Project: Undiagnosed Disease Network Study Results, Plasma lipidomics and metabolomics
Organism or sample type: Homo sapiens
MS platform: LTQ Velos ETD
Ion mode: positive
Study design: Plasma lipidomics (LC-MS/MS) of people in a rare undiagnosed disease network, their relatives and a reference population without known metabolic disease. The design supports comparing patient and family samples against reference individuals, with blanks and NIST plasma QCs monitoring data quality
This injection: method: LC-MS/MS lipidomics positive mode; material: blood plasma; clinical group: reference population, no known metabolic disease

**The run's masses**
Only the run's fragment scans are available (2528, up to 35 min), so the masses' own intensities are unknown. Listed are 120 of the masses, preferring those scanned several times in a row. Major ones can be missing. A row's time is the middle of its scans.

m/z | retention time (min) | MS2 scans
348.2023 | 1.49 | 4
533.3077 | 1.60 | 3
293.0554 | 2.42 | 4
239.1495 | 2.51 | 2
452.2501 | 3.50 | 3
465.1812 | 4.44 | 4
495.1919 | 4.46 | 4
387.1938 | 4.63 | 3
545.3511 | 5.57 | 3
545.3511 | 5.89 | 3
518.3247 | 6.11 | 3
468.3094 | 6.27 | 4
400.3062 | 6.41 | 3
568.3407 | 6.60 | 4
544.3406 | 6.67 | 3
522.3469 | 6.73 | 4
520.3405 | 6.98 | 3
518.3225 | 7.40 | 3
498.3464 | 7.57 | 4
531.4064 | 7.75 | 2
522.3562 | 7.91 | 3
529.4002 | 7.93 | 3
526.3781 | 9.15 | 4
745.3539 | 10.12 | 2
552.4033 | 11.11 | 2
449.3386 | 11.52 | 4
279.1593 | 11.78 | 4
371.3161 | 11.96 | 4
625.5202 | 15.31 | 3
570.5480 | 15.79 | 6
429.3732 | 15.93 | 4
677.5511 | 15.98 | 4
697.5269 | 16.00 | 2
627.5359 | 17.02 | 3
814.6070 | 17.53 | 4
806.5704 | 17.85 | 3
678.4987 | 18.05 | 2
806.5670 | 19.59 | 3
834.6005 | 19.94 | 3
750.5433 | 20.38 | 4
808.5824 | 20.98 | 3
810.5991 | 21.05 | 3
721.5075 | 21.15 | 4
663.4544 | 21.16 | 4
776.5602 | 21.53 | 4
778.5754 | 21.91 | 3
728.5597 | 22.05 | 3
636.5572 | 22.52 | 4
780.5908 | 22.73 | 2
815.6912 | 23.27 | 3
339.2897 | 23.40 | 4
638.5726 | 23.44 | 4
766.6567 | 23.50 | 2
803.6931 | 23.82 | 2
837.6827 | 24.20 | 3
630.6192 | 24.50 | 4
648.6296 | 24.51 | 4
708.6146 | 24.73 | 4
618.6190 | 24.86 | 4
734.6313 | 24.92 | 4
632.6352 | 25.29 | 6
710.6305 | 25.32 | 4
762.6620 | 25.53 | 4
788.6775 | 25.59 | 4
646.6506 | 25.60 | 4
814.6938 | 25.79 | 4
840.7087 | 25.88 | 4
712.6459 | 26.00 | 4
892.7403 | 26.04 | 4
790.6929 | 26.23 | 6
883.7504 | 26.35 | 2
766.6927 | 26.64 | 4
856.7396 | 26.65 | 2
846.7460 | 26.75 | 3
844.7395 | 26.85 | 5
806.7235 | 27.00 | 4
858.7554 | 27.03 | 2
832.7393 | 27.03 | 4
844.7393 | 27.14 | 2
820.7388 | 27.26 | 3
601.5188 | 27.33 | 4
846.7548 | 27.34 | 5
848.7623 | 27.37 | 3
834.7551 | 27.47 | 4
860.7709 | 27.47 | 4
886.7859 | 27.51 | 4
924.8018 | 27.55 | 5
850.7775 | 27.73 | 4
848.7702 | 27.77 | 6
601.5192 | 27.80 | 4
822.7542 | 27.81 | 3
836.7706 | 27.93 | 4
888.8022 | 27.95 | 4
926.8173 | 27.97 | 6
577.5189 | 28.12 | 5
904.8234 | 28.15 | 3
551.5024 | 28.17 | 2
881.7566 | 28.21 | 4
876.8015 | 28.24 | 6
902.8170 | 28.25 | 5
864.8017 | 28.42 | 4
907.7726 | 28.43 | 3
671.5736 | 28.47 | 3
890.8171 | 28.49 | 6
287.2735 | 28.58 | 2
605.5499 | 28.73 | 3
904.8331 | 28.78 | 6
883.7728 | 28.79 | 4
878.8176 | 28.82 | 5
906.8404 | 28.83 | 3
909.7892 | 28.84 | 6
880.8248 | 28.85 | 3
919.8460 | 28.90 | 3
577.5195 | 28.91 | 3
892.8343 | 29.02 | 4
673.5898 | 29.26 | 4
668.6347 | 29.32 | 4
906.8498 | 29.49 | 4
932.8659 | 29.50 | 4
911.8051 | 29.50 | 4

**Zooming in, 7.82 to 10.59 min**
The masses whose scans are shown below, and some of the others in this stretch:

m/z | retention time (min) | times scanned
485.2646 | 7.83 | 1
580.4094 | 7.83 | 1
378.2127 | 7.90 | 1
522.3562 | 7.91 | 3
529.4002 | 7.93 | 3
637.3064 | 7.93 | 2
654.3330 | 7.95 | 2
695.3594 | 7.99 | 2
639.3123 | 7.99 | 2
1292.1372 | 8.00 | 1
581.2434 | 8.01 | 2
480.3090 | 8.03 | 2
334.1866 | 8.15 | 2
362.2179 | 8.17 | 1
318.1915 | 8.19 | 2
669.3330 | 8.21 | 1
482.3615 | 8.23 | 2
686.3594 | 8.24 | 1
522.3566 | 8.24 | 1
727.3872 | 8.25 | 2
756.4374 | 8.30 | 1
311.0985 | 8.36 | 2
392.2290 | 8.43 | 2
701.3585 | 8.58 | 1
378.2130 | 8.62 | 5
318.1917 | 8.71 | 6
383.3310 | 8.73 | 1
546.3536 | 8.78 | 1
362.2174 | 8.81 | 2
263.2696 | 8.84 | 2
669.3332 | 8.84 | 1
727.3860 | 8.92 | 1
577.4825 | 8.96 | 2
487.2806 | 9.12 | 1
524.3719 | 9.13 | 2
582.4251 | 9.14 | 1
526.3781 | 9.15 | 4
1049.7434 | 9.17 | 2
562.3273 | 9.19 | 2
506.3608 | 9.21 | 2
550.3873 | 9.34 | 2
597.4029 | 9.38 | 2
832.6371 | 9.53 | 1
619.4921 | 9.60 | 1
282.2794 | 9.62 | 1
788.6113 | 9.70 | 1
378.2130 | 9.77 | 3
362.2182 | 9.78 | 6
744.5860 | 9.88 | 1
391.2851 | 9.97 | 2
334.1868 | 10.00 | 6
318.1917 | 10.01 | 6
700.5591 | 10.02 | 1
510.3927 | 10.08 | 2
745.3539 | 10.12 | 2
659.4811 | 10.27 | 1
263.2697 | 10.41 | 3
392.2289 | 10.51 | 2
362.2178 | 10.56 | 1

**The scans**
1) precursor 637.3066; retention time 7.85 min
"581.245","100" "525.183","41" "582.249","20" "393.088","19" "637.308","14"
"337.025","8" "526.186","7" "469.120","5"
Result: Ion formula probably C33H51O8P2+.
Chance of each structure for C33H50O8P2 [M+H]+: CC(C)(C)c1ccc(OP2(=O)OCC3(CO2)COP(=O)(Oc2ccc(C(C)(C)C)cc2C(C)(C)C)OC3)c(C(C)(C)C)c1: 0.47 | none of these: 0.53
Peak assignments: 637.308 precursor | 581.245 C29H43O8P2+ (loss of C4H8) | 525.183 C25H35O8P2+ | 469.120 C21H27O8P2+ | 393.088 C15H23O8P2+ | 337.025 C11H15O8P2+

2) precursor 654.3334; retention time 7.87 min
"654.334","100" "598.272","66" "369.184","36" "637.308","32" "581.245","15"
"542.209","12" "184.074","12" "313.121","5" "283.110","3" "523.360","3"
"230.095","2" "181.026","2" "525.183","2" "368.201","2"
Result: Ion formula probably C33H54NO8P2+. This scan alone may not settle the call.
Peak assignments: 654.334 precursor | 637.308 C33H51O8P2+ (loss of NH3) | 598.272 C29H46NO8P2+ (loss of C4H8) | 581.245 C29H43O8P2+ (loss of C4H11N) | 542.209 C25H38NO8P2+ | 369.184 C19H30O5P+ | 313.121 C15H22O5P+ | 283.110 C14H20O4P+ | 184.074 C5H15NO4P+

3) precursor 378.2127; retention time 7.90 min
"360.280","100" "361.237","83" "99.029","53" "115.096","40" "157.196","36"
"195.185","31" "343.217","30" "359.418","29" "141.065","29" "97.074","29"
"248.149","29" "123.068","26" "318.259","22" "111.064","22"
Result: Unassigned.

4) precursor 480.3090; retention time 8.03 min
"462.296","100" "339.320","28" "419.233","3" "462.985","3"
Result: Ion formula probably C23H47NO7P+. This scan alone may not settle the call.

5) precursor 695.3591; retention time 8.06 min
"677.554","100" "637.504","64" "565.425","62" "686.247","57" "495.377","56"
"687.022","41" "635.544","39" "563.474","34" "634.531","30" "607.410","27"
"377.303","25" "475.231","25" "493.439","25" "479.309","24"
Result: Ion formula probably C35H57N2O8P2+. This ion alone may not settle the call.

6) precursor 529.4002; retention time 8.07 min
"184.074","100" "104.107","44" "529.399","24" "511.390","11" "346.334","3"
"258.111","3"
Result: Losses from the precursor: H2O to 511.390. Tentative formulas, best first: C32H53N2O4+, score 0.83; C25H58N2O7P+, score 0.15. Top candidate: [M+H]+ of C32H52N2O4. Assuming C32H53N2O4+: peaks explained: 511.390 C32H51N2O3+, 104.107 C5H14NO+.

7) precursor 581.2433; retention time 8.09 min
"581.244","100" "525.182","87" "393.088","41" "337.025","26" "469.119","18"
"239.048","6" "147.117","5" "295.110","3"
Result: Losses from the precursor: C4H8 to 525.182. Small ions: 147.117 C11H15+. Tentative formulas, best first: C29H43O8P2+, score 0.25.

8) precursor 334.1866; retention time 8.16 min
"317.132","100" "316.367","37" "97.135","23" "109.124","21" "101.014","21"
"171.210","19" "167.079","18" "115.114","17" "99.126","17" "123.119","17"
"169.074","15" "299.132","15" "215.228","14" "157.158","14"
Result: Ion formula probably C15H28NO7+. This scan alone may not settle the call.

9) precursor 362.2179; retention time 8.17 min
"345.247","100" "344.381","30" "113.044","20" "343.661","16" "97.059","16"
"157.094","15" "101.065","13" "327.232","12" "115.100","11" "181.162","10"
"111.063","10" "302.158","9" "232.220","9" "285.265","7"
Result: Composition C17H32NO7+; not identified further. This scan alone may not settle the call.

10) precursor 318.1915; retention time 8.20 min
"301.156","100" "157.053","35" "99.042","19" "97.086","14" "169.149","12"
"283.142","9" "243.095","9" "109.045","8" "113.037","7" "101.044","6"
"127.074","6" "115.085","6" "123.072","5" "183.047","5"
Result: Composition C15H28NO6+; not identified further. This scan alone may not settle the call. Much of the strong signal is not assigned to this ion.

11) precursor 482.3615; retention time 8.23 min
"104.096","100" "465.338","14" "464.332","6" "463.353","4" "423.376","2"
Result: Ion formula probably C24H53NO6P+. This scan alone may not settle the call. Much of the strong signal is not assigned to this ion.

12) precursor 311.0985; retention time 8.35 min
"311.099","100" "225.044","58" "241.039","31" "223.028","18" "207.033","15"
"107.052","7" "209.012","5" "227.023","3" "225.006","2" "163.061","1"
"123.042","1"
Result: Reads as siloxane background ion.

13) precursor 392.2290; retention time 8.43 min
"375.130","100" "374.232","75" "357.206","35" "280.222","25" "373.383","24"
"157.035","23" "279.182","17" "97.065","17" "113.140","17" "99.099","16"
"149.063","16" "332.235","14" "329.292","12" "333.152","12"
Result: Ion formula probably C18H34NO8+. This scan alone may not settle the call.

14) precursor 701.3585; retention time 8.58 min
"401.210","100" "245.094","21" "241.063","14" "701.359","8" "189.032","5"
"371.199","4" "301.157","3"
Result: Ion formula probably C35H59O10P2+.
Peak assignments: 701.359 precursor | 401.210 C20H34O6P+ | 245.094 C11H18O4P+ | 241.063 C11H14O4P+ | 189.032 C7H10O4P+

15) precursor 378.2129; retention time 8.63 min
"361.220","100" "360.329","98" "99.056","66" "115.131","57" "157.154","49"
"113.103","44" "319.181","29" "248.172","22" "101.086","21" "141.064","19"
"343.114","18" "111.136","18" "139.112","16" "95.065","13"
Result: Ion formula probably C17H32NO8+. This scan alone may not settle the call.

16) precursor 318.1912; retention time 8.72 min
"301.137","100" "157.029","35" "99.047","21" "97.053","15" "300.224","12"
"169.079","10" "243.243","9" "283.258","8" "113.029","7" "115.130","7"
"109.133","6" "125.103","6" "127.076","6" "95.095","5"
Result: Composition C15H28NO6+; not identified further. This scan alone may not settle the call. Much of the strong signal is not assigned to this ion.

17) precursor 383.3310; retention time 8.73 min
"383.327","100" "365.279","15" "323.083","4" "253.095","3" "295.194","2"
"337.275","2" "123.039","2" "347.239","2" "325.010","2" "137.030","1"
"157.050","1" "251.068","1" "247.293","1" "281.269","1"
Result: Small ions: 157.050 C7H9O4+.

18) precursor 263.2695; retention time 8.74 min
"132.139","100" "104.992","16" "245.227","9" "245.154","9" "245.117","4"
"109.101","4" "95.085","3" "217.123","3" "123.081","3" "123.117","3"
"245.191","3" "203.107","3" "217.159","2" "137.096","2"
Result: Ion formula probably C14H35N2O2+.
Peak assignments: 132.139 C7H18NO+

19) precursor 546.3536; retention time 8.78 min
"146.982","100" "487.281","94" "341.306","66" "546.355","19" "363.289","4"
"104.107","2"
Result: Probably LPC 18:0, C26H54NO7P, as [M+Na]+.
Peak assignments: 546.355 precursor | 487.281 C23H45NaO7P+ (loss of C3H9N) | 341.306 C21H41O3+ | 146.982 C2H5NaO4P+

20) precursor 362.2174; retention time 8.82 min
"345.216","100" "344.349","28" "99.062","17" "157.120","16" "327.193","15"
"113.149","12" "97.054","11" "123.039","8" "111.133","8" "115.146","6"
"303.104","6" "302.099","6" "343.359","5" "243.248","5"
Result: Composition C17H32NO7+; not identified further. This scan alone may not settle the call.

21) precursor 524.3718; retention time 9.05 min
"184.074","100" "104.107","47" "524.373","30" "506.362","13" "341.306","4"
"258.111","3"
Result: lysophosphatidylcholine; LPC 18:0; C26H54NO7P; [M+H]+.
Peak assignments: 524.373 precursor | 506.362 C26H53NO6P+ (loss of H2O) | 184.074 C5H15NO4P+ | 104.107 C5H14NO+

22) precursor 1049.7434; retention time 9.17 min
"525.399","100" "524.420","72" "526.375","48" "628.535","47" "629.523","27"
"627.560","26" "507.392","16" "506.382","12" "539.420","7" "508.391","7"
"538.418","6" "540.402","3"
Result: Ion formula probably C52H109N2O14P2+. What was isolated is the M+2 isotope of that ion.

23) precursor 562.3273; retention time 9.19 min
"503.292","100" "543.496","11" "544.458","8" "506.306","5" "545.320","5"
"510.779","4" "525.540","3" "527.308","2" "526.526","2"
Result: Comes out with scan 21, and together they fit one molecule, C26H54NO7P, as [M+H]+ there and [M+K]+ here. Tentatively the lipid LPC 18:0 (C26H54NO7P, [M+K]+). This scan alone may not settle the call.
Peak assignments: 503.292 C24H49KO6P+ (loss of C2H5NO)

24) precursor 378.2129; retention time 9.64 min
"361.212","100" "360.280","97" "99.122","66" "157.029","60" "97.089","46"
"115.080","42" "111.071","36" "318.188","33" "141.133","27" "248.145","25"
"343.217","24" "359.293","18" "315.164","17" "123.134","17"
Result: Not annotated.

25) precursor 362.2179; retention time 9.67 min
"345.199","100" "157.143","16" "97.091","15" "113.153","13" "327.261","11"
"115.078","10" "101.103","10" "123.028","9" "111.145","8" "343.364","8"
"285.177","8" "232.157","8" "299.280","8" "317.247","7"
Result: Composition C17H32NO7+; not identified further. This scan alone may not settle the call.

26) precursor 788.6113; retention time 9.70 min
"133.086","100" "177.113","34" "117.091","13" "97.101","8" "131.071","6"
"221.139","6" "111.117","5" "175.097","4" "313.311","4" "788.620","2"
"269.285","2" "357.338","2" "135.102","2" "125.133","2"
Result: [M+NH4]+ of C40H82O13; a weak lead is CCCCCCCCCCCCCCCCOCCOCCOCCOCCOCCOCCOCCOCCOCCOCCOCCOCCO or something close to it.
Peak assignments: 313.311 C20H41O2+ | 221.139 C10H21O5+ | 177.113 C8H17O4+ | 175.097 C8H15O4+ | 133.086 C6H13O3+ | 131.071 C6H11O3+ | 117.091 C6H13O2+ | 111.117 C8H15+ | 97.101 C7H13+

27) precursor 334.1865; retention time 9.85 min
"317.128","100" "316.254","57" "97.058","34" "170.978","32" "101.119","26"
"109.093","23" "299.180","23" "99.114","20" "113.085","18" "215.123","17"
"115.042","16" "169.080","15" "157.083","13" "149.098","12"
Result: Composition C15H28NO7+; not identified further. This scan alone may not settle the call.

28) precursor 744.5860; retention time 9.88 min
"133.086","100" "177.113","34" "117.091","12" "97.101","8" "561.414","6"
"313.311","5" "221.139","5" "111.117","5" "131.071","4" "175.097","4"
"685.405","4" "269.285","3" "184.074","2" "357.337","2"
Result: [M+NH4]+ of C38H78O12; a weak lead is CCCCCCCCCCCCCCCCOCCOCCOCCOCCOCCOCCOCCOCCOCCOCCOCCO or something close to it. This scan alone may not settle the call.
Peak assignments: 313.311 C20H41O2+ | 221.139 C10H21O5+ | 177.113 C8H17O4+ | 133.086 C6H13O3+ | 131.071 C6H11O3+ | 117.091 C6H13O2+ | 111.117 C8H15+ | 97.101 C7H13+

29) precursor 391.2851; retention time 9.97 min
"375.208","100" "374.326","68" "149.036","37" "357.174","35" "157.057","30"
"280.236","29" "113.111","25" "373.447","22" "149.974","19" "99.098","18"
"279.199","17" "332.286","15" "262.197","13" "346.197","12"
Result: Ion formula probably C24H39O4+. This scan alone may not settle the call. Much of the strong signal is not assigned to this ion.

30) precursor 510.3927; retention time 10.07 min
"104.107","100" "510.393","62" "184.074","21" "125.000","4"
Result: Probably LPC O-18:0, C26H56NO6P, as [M+H]+.
Peak assignments: 510.393 precursor | 184.074 C5H15NO4P+ | 104.107 C5H14NO+

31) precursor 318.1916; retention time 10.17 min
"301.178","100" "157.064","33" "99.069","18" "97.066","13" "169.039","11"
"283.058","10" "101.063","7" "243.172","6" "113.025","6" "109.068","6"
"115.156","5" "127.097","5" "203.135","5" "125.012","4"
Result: Ion formula probably C15H28NO6+. This scan alone may not settle the call. Much of the strong signal is not assigned to this ion.

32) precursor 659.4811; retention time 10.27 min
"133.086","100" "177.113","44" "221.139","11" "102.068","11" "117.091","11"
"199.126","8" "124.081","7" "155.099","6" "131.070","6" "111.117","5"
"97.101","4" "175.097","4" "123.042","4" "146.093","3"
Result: Small ions: 133.086 C6H13O3+, 131.070 C6H11O3+, 117.091 C6H13O2+, 111.117 C8H15+. Possible markers: 133.086 (polyethylene glycol unit).

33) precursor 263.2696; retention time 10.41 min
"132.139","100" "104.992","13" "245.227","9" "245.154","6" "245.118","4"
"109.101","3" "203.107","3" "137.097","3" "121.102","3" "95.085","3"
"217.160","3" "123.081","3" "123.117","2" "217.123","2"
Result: Ion formula probably C14H35N2O2+.
Peak assignments: 132.139 C7H18NO+

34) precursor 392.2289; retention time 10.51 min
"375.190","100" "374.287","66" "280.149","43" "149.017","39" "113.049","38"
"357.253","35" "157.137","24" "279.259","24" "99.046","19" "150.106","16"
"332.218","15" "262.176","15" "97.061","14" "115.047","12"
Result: Ion formula probably C18H34NO8+. This scan alone may not settle the call.

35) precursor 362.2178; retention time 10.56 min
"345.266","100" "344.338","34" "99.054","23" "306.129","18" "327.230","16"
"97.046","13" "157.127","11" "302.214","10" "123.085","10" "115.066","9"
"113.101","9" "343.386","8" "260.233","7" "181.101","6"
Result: Composition C17H32NO7+; not identified further. This scan alone may not settle the call. Much of the strong signal is not assigned to this ion.

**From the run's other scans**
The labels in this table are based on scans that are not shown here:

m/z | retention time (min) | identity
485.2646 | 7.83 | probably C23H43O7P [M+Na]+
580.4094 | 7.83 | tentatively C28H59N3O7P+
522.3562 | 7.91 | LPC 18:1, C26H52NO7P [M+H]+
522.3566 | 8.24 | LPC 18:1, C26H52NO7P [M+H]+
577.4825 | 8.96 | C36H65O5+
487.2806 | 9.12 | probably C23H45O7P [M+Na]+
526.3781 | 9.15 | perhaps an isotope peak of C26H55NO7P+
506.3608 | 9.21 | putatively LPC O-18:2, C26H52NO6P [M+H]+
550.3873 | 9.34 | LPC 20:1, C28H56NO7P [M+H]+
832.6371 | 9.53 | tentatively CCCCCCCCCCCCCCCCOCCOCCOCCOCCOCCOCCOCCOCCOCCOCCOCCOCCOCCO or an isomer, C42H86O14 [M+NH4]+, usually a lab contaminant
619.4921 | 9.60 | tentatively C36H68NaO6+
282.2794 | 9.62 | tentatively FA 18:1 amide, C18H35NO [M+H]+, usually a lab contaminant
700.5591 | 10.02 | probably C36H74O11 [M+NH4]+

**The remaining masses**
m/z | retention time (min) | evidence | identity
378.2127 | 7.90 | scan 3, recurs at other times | not assigned (perhaps background, or a peak's tail)
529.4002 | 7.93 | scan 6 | not assigned
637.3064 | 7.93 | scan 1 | tentatively C33H51O8P2+
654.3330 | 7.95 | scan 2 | tentatively C33H54NO8P2+
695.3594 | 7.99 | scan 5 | tentatively C35H57N2O8P2+
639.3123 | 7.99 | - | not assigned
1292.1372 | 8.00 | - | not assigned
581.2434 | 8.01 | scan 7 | not assigned
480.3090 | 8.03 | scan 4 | tentatively C23H47NO7P+
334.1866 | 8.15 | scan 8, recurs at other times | tentatively C15H28NO7+ (perhaps background, or a peak's tail)
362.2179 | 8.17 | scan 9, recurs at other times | probably C17H32NO7+ (perhaps background, or a peak's tail)
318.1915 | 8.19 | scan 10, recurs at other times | probably C15H28NO6+ (the spectrum may be mixed) (perhaps background, or a peak's tail)
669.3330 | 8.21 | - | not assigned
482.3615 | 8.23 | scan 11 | tentatively C24H53NO6P+ (the spectrum may be mixed)
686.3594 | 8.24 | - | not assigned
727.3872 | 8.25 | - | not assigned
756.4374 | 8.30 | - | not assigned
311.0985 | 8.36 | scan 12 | probably a siloxane background ion
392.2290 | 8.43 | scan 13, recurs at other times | tentatively C18H34NO8+ (perhaps background, or a peak's tail)
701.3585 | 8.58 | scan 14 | tentatively C35H59O10P2+
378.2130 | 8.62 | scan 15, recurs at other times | tentatively C17H32NO8+ (perhaps background, or a peak's tail)
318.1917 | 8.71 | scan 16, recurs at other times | probably C15H28NO6+ (the spectrum may be mixed) (perhaps background, or a peak's tail)
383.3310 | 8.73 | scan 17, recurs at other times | not assigned (perhaps background, or a peak's tail)
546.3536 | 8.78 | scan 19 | likely LPC 18:0, C26H54NO7P [M+Na]+
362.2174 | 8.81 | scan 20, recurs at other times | probably C17H32NO7+ (perhaps background, or a peak's tail)
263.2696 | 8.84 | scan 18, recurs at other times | tentatively C14H35N2O2+ (perhaps background, or a peak's tail)
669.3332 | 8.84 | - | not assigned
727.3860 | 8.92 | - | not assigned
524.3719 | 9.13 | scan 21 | LPC 18:0, C26H54NO7P [M+H]+
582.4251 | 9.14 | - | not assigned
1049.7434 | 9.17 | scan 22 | perhaps an isotope peak of C52H109N2O14P2+
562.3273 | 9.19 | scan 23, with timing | probably [M+K]+ of the molecule that gives 524.3719 (LPC 18:0)
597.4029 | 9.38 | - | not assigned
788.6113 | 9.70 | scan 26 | tentatively CCCCCCCCCCCCCCCCOCCOCCOCCOCCOCCOCCOCCOCCOCCOCCOCCOCCO or an isomer, C40H82O13 [M+NH4]+, usually a lab contaminant
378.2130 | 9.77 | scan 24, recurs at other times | not assigned (perhaps background, or a peak's tail)
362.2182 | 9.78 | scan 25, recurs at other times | probably C17H32NO7+ (perhaps background, or a peak's tail)
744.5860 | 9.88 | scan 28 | tentatively CCCCCCCCCCCCCCCCOCCOCCOCCOCCOCCOCCOCCOCCOCCOCCOCCO or an isomer, C38H78O12 [M+NH4]+, usually a lab contaminant
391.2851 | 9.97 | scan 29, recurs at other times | tentatively C24H39O4+ (the spectrum may be mixed) (perhaps background, or a peak's tail)
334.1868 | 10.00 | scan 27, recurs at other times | probably C15H28NO7+ (perhaps background, or a peak's tail)
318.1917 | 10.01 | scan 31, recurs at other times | tentatively C15H28NO6+ (the spectrum may be mixed) (perhaps background, or a peak's tail)
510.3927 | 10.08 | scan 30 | likely LPC O-18:0, C26H56NO6P [M+H]+
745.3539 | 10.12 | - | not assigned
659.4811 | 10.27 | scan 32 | not assigned
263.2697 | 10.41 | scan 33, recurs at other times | tentatively C14H35N2O2+ (perhaps background, or a peak's tail)
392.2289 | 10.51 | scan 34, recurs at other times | tentatively C18H34NO8+ (perhaps background, or a peak's tail)
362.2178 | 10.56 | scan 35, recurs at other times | probably C17H32NO7+ (the spectrum may be mixed) (perhaps background, or a peak's tail)

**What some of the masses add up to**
- At 9.13 min, 2 masses probably come from one molecule, LPC 18:0 (C26H54NO7P): 524.3719 [M+H]+ and 562.3273 [M+K]+.